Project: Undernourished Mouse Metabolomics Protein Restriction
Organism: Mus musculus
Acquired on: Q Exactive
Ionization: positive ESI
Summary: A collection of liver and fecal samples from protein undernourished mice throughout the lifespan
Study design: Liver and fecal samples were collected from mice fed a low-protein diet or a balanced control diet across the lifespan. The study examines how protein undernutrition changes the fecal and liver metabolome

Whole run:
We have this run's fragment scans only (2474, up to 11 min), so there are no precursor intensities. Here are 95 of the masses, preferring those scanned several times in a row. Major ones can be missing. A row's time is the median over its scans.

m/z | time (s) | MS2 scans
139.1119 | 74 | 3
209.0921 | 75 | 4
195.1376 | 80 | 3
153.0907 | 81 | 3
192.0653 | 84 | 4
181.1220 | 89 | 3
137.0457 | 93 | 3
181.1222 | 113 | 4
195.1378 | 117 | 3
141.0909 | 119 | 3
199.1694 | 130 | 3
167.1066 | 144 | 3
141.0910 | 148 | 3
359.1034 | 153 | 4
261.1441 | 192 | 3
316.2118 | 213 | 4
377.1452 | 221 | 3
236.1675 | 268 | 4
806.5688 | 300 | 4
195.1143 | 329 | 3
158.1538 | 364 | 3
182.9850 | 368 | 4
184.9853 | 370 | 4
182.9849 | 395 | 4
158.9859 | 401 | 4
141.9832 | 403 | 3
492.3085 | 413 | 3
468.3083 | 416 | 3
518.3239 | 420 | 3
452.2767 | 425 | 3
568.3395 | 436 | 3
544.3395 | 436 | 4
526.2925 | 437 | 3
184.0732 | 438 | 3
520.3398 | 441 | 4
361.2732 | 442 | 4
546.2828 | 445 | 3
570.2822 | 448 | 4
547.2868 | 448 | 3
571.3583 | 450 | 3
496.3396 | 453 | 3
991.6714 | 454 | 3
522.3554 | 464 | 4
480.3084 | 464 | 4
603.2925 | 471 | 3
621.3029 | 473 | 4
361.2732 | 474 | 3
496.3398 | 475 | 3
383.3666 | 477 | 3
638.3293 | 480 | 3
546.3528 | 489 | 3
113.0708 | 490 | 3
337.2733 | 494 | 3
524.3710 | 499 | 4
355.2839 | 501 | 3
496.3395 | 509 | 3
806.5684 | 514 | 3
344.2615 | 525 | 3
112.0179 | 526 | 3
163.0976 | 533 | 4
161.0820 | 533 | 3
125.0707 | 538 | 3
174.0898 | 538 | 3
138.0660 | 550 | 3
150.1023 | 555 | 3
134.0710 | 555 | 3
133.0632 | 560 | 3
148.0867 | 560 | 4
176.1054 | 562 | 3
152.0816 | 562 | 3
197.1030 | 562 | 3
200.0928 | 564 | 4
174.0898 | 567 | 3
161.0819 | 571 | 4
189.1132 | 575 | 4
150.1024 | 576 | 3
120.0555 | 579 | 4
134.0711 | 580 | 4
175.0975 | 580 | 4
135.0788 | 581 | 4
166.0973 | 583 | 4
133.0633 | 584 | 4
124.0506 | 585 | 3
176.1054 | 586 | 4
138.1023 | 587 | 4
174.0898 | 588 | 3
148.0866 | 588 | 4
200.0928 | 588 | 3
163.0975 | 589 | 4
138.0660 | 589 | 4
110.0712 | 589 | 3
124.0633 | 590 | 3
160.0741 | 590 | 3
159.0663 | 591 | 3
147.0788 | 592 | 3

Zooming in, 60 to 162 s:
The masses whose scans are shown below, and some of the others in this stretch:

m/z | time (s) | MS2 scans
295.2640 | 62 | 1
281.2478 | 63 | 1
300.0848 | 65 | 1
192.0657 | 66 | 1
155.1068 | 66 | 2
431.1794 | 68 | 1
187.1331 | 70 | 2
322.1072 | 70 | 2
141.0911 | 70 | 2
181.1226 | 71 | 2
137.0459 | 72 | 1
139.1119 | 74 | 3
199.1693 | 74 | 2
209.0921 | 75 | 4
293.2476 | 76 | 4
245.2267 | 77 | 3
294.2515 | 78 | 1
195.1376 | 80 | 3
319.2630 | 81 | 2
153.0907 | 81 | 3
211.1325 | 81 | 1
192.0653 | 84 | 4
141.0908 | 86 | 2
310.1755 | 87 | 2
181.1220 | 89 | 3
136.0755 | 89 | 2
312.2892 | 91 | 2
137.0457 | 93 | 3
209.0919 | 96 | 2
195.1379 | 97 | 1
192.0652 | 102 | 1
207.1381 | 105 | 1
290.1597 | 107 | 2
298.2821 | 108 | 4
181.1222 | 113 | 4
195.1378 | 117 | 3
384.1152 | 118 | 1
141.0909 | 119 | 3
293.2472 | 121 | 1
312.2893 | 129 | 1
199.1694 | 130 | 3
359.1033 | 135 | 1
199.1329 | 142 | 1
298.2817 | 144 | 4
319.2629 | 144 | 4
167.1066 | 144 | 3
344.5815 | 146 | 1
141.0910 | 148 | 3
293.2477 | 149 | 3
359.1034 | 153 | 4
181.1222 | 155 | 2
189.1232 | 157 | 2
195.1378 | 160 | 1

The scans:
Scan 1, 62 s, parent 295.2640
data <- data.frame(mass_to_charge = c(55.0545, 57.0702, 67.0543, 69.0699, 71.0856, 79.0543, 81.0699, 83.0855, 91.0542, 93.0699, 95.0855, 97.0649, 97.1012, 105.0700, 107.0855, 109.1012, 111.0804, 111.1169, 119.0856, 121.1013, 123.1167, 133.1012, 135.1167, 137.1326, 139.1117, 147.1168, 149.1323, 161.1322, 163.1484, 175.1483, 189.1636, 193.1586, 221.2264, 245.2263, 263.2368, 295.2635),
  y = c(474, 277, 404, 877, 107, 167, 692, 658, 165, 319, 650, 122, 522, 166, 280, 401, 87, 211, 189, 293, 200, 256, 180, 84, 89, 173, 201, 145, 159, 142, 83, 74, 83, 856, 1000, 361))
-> Tentatively the lipid FA 18:1;O methyl ester (C19H36O3, [M+H-H2O]+). (p = 0.66).
Fragment ions:
- 55.0545 = C4H7+
- 57.0702 = C4H9+
- 67.0543 = C5H7+
- 69.0699 = C5H9+
- 71.0856 = C5H11+
- 79.0543 = C6H7+
- 81.0699 = C6H9+
- 83.0855 = C6H11+
- 91.0542 = C7H7+
- 93.0699 = C7H9+
- 95.0855 = C7H11+
- 97.0649 = C6H9O+
- 97.1012 = C7H13+
- 105.0700 = C8H9+
- 107.0855 = C8H11+
- 109.1012 = C8H13+
- 111.0804 = C7H11O+
- 111.1169 = C8H15+
- 119.0856 = C9H11+
- 121.1013 = C9H13+
- 123.1167 = C9H15+
- 133.1012 = C10H13+
- 135.1167 = C10H15+
- 137.1326 = C10H17+
- 139.1117 = C9H15O+
- 147.1168 = C11H15+
- 149.1323 = C11H17+
- 161.1322 = C12H17+
- 163.1484 = C12H19+
- 193.1586 = C13H21O+
- 221.2264 = C16H29+ (C3H6O2 lost)
- 245.2263 = C18H29+
- 263.2368 = C18H31O+ (CH4O lost)
- 295.2635 = C19H35O2+ precursor

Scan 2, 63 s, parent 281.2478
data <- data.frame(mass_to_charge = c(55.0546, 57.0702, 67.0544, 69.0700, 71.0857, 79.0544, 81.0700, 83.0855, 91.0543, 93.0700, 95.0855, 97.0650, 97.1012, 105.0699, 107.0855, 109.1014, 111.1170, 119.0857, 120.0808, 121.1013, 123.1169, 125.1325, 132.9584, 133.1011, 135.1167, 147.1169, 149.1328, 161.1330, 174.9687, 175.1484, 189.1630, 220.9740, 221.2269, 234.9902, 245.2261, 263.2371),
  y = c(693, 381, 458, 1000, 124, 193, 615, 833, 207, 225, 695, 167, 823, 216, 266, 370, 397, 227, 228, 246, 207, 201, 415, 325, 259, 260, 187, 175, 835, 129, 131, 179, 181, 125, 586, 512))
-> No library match. No confident formula. Precursor loses H2O to 263.2371, 2 H2O to 245.2261, C2H4O2 to 221.2269. Fragments with one fitting formula: 135.1167 C10H15+, 125.1325 C9H17+, 123.1169 C9H15+, 121.1013 C9H13+, 111.1170 C8H15+, 109.1014 C8H13+, 107.0855 C8H11+, 97.1012 C7H13+, 97.0650 C6H9O+, 95.0855 C7H11+, 93.0700 C7H9+, 83.0855 C6H11+, 81.0700 C6H9+, 79.0544 C6H7+, 71.0857 C5H11+, 69.0700 C5H9+, 67.0544 C5H7+, 57.0702 C4H9+, 55.0546 C4H7+.

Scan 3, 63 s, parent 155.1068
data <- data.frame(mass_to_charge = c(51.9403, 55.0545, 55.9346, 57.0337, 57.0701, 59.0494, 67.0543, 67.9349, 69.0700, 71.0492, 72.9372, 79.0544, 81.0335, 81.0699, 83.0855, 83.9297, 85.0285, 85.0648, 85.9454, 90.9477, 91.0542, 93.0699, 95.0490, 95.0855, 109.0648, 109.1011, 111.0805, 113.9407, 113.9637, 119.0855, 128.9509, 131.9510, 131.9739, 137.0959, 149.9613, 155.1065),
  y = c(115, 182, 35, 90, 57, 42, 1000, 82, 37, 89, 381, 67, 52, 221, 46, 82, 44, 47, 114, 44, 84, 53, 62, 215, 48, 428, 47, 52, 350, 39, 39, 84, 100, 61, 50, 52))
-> Ion C9H15O2+, likely [M+H]+ of C9H14O2; structure open. (p = 0.89).
Fragment ions:
- 55.0545 = C4H7+
- 57.0337 = C3H5O+ (C6H10O lost)
- 57.0701 = C4H9+ (C5H6O2 lost)
- 59.0494 = C3H7O+ (C6H8O lost)
- 67.0543 = C5H7+ (C4H8O2 lost)
- 71.0492 = C4H7O+ (C5H8O lost)
- 79.0544 = C6H7+ (C3H8O2 lost)
- 81.0335 = C5H5O+ (C4H10O lost)
- 81.0699 = C6H9+ (C3H6O2 lost)
- 83.0855 = C6H11+ (C3H4O2 lost)
- 85.0285 = C4H5O2+ (C5H10 lost)
- 85.0648 = C5H9O+ (C4H6O lost)
- 91.0542 = C7H7+
- 93.0699 = C7H9+ (C2H6O2 lost)
- 95.0490 = C6H7O+ (C3H8O lost)
- 95.0855 = C7H11+ (C2H4O2 lost)
- 109.0648 = C7H9O+ (C2H6O lost)
- 109.1011 = C8H13+ (CH2O2 lost)
- 111.0805 = C7H11O+ (C2H4O lost)
- 137.0959 = C9H13O+ (H2O lost)
- 155.1065 = C9H15O2+ precursor

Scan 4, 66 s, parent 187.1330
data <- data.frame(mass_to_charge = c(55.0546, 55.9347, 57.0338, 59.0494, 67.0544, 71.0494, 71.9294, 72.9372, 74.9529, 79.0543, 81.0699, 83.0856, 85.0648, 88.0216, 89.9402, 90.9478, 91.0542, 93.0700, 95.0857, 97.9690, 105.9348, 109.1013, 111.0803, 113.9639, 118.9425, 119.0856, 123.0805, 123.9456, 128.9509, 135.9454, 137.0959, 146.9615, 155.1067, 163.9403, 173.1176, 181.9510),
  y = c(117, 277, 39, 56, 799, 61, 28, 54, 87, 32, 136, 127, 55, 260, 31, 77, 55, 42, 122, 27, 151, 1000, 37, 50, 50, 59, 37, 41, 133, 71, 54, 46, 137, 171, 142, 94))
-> Ion C10H19O3+, likely [M+H]+ of C10H18O3; structure open. (p = 0.85).
Fragment ions:
- 55.0546 = C4H7+
- 59.0494 = C3H7O+
- 67.0544 = C5H7+
- 71.0494 = C4H7O+
- 81.0699 = C6H9+
- 83.0856 = C6H11+
- 85.0648 = C5H9O+
- 91.0542 = C7H7+
- 93.0700 = C7H9+
- 95.0857 = C7H11+ (C3H8O3 lost)
- 109.1013 = C8H13+ (C2H6O3 lost)
- 119.0856 = C9H11+
- 137.0959 = C9H13O+
- 155.1067 = C9H15O2+ (CH4O lost)
- 173.1176 = C9H17O3+ (CH2 lost)

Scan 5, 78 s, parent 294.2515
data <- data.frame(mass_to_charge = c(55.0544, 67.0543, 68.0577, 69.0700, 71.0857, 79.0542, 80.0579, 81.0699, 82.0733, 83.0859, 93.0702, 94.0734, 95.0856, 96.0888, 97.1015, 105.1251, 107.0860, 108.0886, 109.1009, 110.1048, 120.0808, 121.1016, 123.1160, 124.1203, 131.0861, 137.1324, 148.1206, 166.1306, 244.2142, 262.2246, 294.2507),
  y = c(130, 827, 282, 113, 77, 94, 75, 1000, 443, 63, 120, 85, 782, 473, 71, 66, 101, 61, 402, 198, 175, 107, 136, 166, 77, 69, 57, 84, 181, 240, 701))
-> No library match. No confident formula. Precursor loses CH4O to 262.2246. Fragments with one fitting formula: 123.1160 C9H15+, 81.0699 C6H9+, 79.0542 C6H7+, 71.0857 C5H11+, 69.0700 C5H9+, 67.0543 C5H7+, 55.0544 C4H7+.

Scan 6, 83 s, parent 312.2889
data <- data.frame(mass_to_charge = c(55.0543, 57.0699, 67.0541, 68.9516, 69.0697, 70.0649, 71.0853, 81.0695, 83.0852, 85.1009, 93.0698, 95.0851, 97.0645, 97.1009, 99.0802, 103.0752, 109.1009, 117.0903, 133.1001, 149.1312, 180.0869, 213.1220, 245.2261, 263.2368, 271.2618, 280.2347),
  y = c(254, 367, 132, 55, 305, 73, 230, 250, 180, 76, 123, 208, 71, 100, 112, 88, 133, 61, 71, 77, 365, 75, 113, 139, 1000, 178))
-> Tentative composition C19H38NO2+. (p = 0.89). Class: Fatty Acyls.
Fragment ions:
- 55.0543 = C4H7+
- 57.0699 = C4H9+
- 67.0541 = C5H7+
- 69.0697 = C5H9+
- 71.0853 = C5H11+
- 81.0695 = C6H9+
- 83.0852 = C6H11+
- 85.1009 = C6H13+
- 93.0698 = C7H9+
- 95.0851 = C7H11+
- 97.0645 = C6H9O+
- 97.1009 = C7H13+
- 99.0802 = C6H11O+
- 103.0752 = C5H11O2+
- 109.1009 = C8H13+
- 117.0903 = C6H13O2+
- 133.1001 = C10H13+
- 149.1312 = C11H17+
- 245.2261 = C18H29+
- 263.2368 = C18H31O+
- 271.2618 = C17H35O2+ (C2H3N lost)

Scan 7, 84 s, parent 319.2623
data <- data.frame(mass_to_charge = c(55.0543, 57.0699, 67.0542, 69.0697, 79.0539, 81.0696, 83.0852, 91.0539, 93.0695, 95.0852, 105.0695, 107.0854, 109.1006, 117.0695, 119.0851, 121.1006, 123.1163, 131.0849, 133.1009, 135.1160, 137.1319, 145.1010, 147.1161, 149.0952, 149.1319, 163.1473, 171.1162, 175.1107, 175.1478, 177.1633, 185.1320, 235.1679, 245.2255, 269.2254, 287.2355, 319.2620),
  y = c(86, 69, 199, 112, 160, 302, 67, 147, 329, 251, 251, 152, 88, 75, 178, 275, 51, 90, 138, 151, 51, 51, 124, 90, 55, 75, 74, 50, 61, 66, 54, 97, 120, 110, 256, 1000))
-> Tentatively the lipid FA 20:3;O methyl ester (C21H36O3, [M+H-H2O]+). (p = 0.74).
Fragment ions:
- 55.0543 = C4H7+
- 57.0699 = C4H9+
- 67.0542 = C5H7+
- 69.0697 = C5H9+
- 79.0539 = C6H7+
- 81.0696 = C6H9+
- 83.0852 = C6H11+
- 91.0539 = C7H7+
- 93.0695 = C7H9+
- 95.0852 = C7H11+
- 105.0695 = C8H9+
- 107.0854 = C8H11+
- 109.1006 = C8H13+
- 117.0695 = C9H9+
- 119.0851 = C9H11+
- 121.1006 = C9H13+
- 123.1163 = C9H15+
- 131.0849 = C10H11+
- 133.1009 = C10H13+
- 135.1160 = C10H15+
- 137.1319 = C10H17+
- 145.1010 = C11H13+
- 147.1161 = C11H15+
- 149.0952 = C10H13O+
- 149.1319 = C11H17+
- 163.1473 = C12H19+
- 171.1162 = C13H15+
- 175.1107 = C12H15O+
- 175.1478 = C13H19+
- 177.1633 = C13H21+
- 235.1679 = C15H23O2+ (C6H12 lost)
- 245.2255 = C18H29+ (C3H6O2 lost)
- 269.2254 = C20H29+
- 287.2355 = C20H31O+ (CH4O lost)
- 319.2620 = C21H35O2+ precursor

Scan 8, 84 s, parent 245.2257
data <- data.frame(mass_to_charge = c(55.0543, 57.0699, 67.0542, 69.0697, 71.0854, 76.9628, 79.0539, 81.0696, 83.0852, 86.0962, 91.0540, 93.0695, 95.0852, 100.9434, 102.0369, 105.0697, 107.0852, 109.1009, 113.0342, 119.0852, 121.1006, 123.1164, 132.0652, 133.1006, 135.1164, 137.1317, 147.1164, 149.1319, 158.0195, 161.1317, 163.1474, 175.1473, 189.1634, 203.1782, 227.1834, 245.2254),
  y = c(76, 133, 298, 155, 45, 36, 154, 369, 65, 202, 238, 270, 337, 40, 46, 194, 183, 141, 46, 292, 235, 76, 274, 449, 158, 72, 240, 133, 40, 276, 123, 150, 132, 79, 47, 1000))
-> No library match. No confident formula. Precursor loses C3H6 to 203.1782, C4H8 to 189.1634. Fragments with one fitting formula: 163.1474 C12H19+, 161.1317 C12H17+, 149.1319 C11H17+, 147.1164 C11H15+, 137.1317 C10H17+, 135.1164 C10H15+, 133.1006 C10H13+, 123.1164 C9H15+, 121.1006 C9H13+, 119.0852 C9H11+, 109.1009 C8H13+, 107.0852 C8H11+, 105.0697 C8H9+, 95.0852 C7H11+, 93.0695 C7H9+, 91.0540 C7H7+, 83.0852 C6H11+, 81.0696 C6H9+, 79.0539 C6H7+, 71.0854 C5H11+, 69.0697 C5H9+, 67.0542 C5H7+, 57.0699 C4H9+, 55.0543 C4H7+.

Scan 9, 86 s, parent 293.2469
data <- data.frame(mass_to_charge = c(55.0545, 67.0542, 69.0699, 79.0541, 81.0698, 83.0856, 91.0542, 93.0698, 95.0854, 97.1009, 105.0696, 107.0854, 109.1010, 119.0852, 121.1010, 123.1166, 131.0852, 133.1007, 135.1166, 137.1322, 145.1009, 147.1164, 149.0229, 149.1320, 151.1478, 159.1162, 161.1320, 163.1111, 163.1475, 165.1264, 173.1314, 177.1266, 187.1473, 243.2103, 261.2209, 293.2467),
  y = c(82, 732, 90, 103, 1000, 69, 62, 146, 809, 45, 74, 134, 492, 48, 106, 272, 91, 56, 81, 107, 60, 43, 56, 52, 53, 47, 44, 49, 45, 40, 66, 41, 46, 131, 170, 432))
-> Tentatively the lipid FA 18:3 methyl ester (C19H32O2, [M+H]+). (p = 0.84).
Fragment ions:
- 55.0545 = C4H7+
- 67.0542 = C5H7+
- 69.0699 = C5H9+
- 79.0541 = C6H7+
- 81.0698 = C6H9+
- 83.0856 = C6H11+
- 91.0542 = C7H7+
- 93.0698 = C7H9+
- 95.0854 = C7H11+
- 97.1009 = C7H13+
- 105.0696 = C8H9+
- 107.0854 = C8H11+
- 109.1010 = C8H13+
- 119.0852 = C9H11+
- 121.1010 = C9H13+
- 123.1166 = C9H15+
- 131.0852 = C10H11+
- 133.1007 = C10H13+
- 135.1166 = C10H15+
- 137.1322 = C10H17+
- 145.1009 = C11H13+
- 147.1164 = C11H15+
- 149.1320 = C11H17+
- 151.1478 = C11H19+
- 159.1162 = C12H15+
- 161.1320 = C12H17+
- 163.1111 = C11H15O+
- 163.1475 = C12H19+
- 177.1266 = C12H17O+
- 243.2103 = C18H27+
- 261.2209 = C18H29O+ (CH4O lost)
- 293.2467 = C19H33O2+ precursor

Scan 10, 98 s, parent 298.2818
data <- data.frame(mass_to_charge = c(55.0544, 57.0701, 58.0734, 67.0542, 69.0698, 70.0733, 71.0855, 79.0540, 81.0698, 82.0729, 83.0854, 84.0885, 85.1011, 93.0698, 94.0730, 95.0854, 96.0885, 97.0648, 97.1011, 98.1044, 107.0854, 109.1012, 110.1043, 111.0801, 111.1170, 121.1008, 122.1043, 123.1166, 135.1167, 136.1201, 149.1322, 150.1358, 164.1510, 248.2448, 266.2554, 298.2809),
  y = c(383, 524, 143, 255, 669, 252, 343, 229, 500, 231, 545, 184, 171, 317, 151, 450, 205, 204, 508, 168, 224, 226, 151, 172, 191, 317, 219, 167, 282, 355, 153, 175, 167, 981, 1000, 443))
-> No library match. No confident formula. Precursor loses CH4O to 266.2554. Fragments with one fitting formula: 97.1011 C7H13+, 97.0648 C6H9O+, 95.0854 C7H11+, 93.0698 C7H9+, 85.1011 C6H13+, 83.0854 C6H11+, 81.0698 C6H9+, 79.0540 C6H7+, 71.0855 C5H11+, 69.0698 C5H9+, 67.0542 C5H7+, 57.0701 C4H9+, 55.0544 C4H7+.

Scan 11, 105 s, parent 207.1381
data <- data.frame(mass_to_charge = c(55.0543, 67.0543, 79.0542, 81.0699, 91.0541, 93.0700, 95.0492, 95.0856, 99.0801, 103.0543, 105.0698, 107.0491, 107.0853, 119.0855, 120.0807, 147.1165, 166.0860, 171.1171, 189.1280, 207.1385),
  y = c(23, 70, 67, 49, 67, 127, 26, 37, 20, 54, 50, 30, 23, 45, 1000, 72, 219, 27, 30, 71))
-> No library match. No confident formula. Fragments with one fitting formula: 147.1165 C11H15+, 105.0698 C8H9+, 103.0543 C8H7+, 93.0700 C7H9+, 91.0541 C7H7+, 79.0542 C6H7+, 67.0543 C5H7+.

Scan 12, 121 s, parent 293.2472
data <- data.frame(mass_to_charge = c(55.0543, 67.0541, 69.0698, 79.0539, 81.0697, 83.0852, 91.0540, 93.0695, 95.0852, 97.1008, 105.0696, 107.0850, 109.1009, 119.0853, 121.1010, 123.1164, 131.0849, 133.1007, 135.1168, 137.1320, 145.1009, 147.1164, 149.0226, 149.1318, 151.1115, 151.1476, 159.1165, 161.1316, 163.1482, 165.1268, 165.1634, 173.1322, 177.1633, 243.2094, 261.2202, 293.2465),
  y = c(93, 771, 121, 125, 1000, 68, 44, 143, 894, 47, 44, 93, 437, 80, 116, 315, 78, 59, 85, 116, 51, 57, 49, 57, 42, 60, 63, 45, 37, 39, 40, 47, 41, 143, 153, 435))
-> Tentatively the lipid FA 18:3 methyl ester (C19H32O2, [M+H]+). (p = 0.84).
Fragment ions:
- 55.0543 = C4H7+
- 67.0541 = C5H7+
- 69.0698 = C5H9+
- 79.0539 = C6H7+
- 81.0697 = C6H9+
- 83.0852 = C6H11+
- 91.0540 = C7H7+
- 93.0695 = C7H9+
- 95.0852 = C7H11+
- 97.1008 = C7H13+
- 105.0696 = C8H9+
- 107.0850 = C8H11+
- 109.1009 = C8H13+
- 119.0853 = C9H11+
- 121.1010 = C9H13+
- 123.1164 = C9H15+
- 131.0849 = C10H11+
- 133.1007 = C10H13+
- 135.1168 = C10H15+
- 137.1320 = C10H17+
- 145.1009 = C11H13+
- 147.1164 = C11H15+
- 149.1318 = C11H17+
- 151.1115 = C10H15O+
- 151.1476 = C11H19+
- 159.1165 = C12H15+
- 161.1316 = C12H17+
- 177.1633 = C13H21+
- 243.2094 = C18H27+
- 261.2202 = C18H29O+ (CH4O lost)
- 293.2465 = C19H33O2+ precursor

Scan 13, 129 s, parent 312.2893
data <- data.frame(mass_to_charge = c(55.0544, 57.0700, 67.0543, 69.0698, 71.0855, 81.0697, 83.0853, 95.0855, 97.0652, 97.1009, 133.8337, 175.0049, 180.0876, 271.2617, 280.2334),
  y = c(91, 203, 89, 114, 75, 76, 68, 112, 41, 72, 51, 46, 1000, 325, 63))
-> Tentative composition C19H38NO2+. Some main peaks are unassigned, so the spectrum may be mixed.

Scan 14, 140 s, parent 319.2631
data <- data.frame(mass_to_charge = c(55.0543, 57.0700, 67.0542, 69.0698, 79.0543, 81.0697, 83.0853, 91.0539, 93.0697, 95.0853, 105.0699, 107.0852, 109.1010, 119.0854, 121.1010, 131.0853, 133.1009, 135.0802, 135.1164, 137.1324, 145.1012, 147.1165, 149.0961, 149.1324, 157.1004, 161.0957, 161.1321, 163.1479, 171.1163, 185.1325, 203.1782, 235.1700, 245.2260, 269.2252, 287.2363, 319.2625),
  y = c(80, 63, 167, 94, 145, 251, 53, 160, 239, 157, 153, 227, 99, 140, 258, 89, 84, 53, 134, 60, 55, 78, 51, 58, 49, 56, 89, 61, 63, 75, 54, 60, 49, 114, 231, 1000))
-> Tentatively the lipid FA 20:3;O methyl ester (C21H36O3, [M+H-H2O]+). (p = 0.74).
Fragment ions:
- 55.0543 = C4H7+
- 57.0700 = C4H9+
- 67.0542 = C5H7+
- 69.0698 = C5H9+
- 79.0543 = C6H7+
- 81.0697 = C6H9+
- 83.0853 = C6H11+
- 91.0539 = C7H7+
- 93.0697 = C7H9+
- 95.0853 = C7H11+
- 105.0699 = C8H9+
- 107.0852 = C8H11+
- 109.1010 = C8H13+
- 119.0854 = C9H11+
- 121.1010 = C9H13+
- 131.0853 = C10H11+
- 133.1009 = C10H13+
- 135.0802 = C9H11O+
- 135.1164 = C10H15+
- 137.1324 = C10H17+
- 145.1012 = C11H13+
- 147.1165 = C11H15+
- 149.0961 = C10H13O+
- 149.1324 = C11H17+
- 157.1004 = C12H13+
- 161.0957 = C11H13O+
- 161.1321 = C12H17+
- 163.1479 = C12H19+
- 171.1163 = C13H15+
- 203.1782 = C15H23+
- 245.2260 = C18H29+ (C3H6O2 lost)
- 269.2252 = C20H29+
- 287.2363 = C20H31O+ (CH4O lost)
- 319.2625 = C21H35O2+ precursor

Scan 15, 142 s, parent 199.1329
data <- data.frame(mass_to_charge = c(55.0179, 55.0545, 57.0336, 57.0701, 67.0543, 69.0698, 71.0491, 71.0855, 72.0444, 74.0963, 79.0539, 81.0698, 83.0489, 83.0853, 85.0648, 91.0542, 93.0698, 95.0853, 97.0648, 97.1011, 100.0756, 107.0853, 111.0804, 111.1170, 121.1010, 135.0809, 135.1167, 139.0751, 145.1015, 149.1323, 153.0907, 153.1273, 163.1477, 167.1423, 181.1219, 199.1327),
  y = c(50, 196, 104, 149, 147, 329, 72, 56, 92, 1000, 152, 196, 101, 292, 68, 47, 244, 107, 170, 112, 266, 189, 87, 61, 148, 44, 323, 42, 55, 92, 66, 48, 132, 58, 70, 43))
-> The ion is C11H19O3+. (p = 0.99).
Fragment ions:
- 55.0179 = C3H3O+
- 55.0545 = C4H7+
- 57.0336 = C3H5O+
- 57.0701 = C4H9+
- 67.0543 = C5H7+
- 69.0698 = C5H9+
- 71.0491 = C4H7O+
- 71.0855 = C5H11+
- 79.0539 = C6H7+
- 81.0698 = C6H9+
- 83.0489 = C5H7O+
- 83.0853 = C6H11+
- 85.0648 = C5H9O+
- 91.0542 = C7H7+
- 93.0698 = C7H9+
- 95.0853 = C7H11+
- 97.0648 = C6H9O+
- 97.1011 = C7H13+
- 107.0853 = C8H11+ (C3H8O3 lost)
- 111.0804 = C7H11O+ (C4H8O2 lost)
- 111.1170 = C8H15+ (C3H4O3 lost)
- 121.1010 = C9H13+ (C2H6O3 lost)
- 135.0809 = C9H11O+
- 135.1167 = C10H15+ (CH2O2 + H2O lost)
- 139.0751 = C8H11O2+ (C3H8O lost)
- 145.1015 = C11H13+ (3 H2O lost)
- 153.0907 = C9H13O2+ (C2H6O lost)
- 153.1273 = C10H17O+ (CH2O2 lost)
- 181.1219 = C11H17O2+ (H2O lost)
- 199.1327 = C11H19O3+ precursor

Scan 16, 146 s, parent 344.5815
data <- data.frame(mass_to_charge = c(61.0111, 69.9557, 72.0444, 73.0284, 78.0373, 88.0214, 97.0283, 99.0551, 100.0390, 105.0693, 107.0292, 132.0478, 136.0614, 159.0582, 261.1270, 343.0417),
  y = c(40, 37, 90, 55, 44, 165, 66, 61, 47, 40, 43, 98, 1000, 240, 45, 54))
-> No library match. No confident formula. Fragments with one fitting formula: 136.0614 C5H6N5+, 99.0551 C4H7N2O+, 97.0283 C5H5O2+, 73.0284 C3H5O2+, 72.0444 C3H6NO+.

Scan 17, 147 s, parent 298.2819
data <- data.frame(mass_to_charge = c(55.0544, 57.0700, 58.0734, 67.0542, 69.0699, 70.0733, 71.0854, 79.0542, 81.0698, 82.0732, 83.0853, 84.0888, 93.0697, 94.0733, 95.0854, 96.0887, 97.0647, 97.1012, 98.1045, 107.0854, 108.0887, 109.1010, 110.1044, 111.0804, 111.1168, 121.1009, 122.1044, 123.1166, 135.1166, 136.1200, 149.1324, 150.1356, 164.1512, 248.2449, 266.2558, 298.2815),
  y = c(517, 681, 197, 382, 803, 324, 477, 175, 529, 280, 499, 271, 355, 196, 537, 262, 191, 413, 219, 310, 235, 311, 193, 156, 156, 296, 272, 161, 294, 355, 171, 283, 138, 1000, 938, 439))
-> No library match. No confident formula. Precursor loses CH4O to 266.2558. Fragments with one fitting formula: 97.1012 C7H13+, 97.0647 C6H9O+, 95.0854 C7H11+, 93.0697 C7H9+, 83.0853 C6H11+, 81.0698 C6H9+, 79.0542 C6H7+, 71.0854 C5H11+, 69.0699 C5H9+, 67.0542 C5H7+, 57.0700 C4H9+, 55.0544 C4H7+.

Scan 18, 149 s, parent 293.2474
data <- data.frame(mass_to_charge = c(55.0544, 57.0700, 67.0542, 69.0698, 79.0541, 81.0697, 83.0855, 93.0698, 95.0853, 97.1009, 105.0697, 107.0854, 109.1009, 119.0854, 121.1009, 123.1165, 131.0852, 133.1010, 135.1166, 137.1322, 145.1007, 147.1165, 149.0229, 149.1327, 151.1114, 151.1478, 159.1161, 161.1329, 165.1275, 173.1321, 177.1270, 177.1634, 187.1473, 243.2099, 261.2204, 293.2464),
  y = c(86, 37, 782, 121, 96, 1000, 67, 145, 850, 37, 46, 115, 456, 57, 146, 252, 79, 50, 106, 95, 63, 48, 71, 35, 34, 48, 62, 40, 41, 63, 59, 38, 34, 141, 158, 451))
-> Tentatively the lipid FA 18:3 methyl ester (C19H32O2, [M+H]+). (p = 0.84).
Fragment ions:
- 55.0544 = C4H7+
- 67.0542 = C5H7+
- 69.0698 = C5H9+
- 79.0541 = C6H7+
- 81.0697 = C6H9+
- 83.0855 = C6H11+
- 93.0698 = C7H9+
- 95.0853 = C7H11+
- 105.0697 = C8H9+
- 107.0854 = C8H11+
- 109.1009 = C8H13+
- 119.0854 = C9H11+
- 121.1009 = C9H13+
- 123.1165 = C9H15+
- 131.0852 = C10H11+
- 133.1010 = C10H13+
- 135.1166 = C10H15+
- 137.1322 = C10H17+
- 145.1007 = C11H13+
- 147.1165 = C11H15+
- 151.1478 = C11H19+
- 159.1161 = C12H15+
- 165.1275 = C11H17O+
- 177.1270 = C12H17O+
- 243.2099 = C18H27+
- 261.2204 = C18H29O+ (CH4O lost)
- 293.2464 = C19H33O2+ precursor

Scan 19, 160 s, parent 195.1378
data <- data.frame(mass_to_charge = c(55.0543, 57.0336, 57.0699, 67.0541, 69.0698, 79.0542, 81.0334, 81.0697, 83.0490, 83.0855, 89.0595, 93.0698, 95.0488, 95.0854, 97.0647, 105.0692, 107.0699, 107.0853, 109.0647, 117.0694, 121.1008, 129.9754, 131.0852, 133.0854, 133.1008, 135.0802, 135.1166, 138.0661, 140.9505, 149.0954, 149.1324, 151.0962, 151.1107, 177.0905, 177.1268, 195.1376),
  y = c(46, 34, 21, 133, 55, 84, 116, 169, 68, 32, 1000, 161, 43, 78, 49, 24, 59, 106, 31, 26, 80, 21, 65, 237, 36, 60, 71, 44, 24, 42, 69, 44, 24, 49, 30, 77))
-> Ion C12H19O2+, likely [M+H]+ of C12H18O2; structure open. (p = 0.70).
Fragment ions:
- 55.0543 = C4H7+
- 67.0541 = C5H7+
- 69.0698 = C5H9+
- 79.0542 = C6H7+
- 81.0334 = C5H5O+
- 81.0697 = C6H9+
- 83.0490 = C5H7O+
- 93.0698 = C7H9+
- 95.0488 = C6H7O+
- 95.0854 = C7H11+
- 97.0647 = C6H9O+ (C6H10O lost)
- 107.0853 = C8H11+ (C4H8O2 lost)
- 121.1008 = C9H13+ (C3H6O2 lost)
- 131.0852 = C10H11+
- 135.0802 = C9H11O+ (C3H8O lost)
- 135.1166 = C10H15+ (C2H4O2 lost)
- 149.0954 = C10H13O+ (C2H6O lost)
- 149.1324 = C11H17+ (CH2O2 lost)
- 195.1376 = C12H19O2+ precursor

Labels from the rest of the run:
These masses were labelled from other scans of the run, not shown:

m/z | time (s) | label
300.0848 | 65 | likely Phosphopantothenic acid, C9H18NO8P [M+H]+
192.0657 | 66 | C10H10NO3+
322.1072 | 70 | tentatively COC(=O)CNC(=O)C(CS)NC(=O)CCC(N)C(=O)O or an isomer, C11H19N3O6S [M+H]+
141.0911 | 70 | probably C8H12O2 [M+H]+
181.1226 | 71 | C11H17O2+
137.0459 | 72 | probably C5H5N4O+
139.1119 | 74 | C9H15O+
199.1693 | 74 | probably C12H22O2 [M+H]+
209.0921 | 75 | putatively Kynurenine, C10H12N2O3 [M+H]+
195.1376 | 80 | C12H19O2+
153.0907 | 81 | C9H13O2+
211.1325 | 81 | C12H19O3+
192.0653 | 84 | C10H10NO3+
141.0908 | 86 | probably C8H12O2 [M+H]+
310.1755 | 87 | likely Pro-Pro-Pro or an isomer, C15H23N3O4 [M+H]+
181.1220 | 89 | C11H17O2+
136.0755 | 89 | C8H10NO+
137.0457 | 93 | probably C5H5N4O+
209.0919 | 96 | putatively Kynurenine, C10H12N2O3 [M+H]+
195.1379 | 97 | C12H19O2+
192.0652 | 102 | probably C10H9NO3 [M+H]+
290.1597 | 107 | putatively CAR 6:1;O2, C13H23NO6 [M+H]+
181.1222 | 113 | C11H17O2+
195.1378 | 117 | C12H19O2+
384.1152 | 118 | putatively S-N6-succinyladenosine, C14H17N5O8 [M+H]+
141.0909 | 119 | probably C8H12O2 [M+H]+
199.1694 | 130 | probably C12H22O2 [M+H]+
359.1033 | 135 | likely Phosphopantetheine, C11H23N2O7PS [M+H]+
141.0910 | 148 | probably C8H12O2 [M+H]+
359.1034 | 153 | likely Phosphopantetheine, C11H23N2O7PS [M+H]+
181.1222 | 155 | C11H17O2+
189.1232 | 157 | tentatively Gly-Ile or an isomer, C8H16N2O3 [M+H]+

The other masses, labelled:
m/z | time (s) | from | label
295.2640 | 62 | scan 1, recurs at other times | tentatively FA 18:1;O methyl ester, C19H36O3 [M+H-H2O]+ (perhaps background, or a peak's tail)
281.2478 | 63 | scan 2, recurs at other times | no label (perhaps background, or a peak's tail)
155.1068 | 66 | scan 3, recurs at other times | probably C9H14O2 [M+H]+ (perhaps background, or a peak's tail)
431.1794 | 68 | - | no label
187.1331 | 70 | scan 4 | probably C10H18O3 [M+H]+
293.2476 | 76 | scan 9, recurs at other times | tentatively FA 18:3 methyl ester, C19H32O2 [M+H]+ (perhaps background, or a peak's tail)
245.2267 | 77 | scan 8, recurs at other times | no label (perhaps background, or a peak's tail)
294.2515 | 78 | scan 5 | no label
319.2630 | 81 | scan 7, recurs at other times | tentatively FA 20:3;O methyl ester, C21H36O3 [M+H-H2O]+ (perhaps background, or a peak's tail)
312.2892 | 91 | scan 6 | tentatively C19H38NO2+
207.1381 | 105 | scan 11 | no label
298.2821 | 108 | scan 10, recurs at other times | no label (perhaps background, or a peak's tail)
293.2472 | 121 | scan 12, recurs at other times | tentatively FA 18:3 methyl ester, C19H32O2 [M+H]+ (perhaps background, or a peak's tail)
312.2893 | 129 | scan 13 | tentatively C19H38NO2+ (the spectrum may be mixed)
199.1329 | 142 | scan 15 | C11H19O3+
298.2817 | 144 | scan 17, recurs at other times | no label (perhaps background, or a peak's tail)
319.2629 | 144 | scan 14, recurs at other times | tentatively FA 20:3;O methyl ester, C21H36O3 [M+H-H2O]+ (perhaps background, or a peak's tail)
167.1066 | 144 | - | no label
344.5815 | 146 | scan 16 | no label
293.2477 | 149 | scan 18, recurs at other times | tentatively FA 18:3 methyl ester, C19H32O2 [M+H]+ (perhaps background, or a peak's tail)
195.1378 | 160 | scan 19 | probably C12H18O2 [M+H]+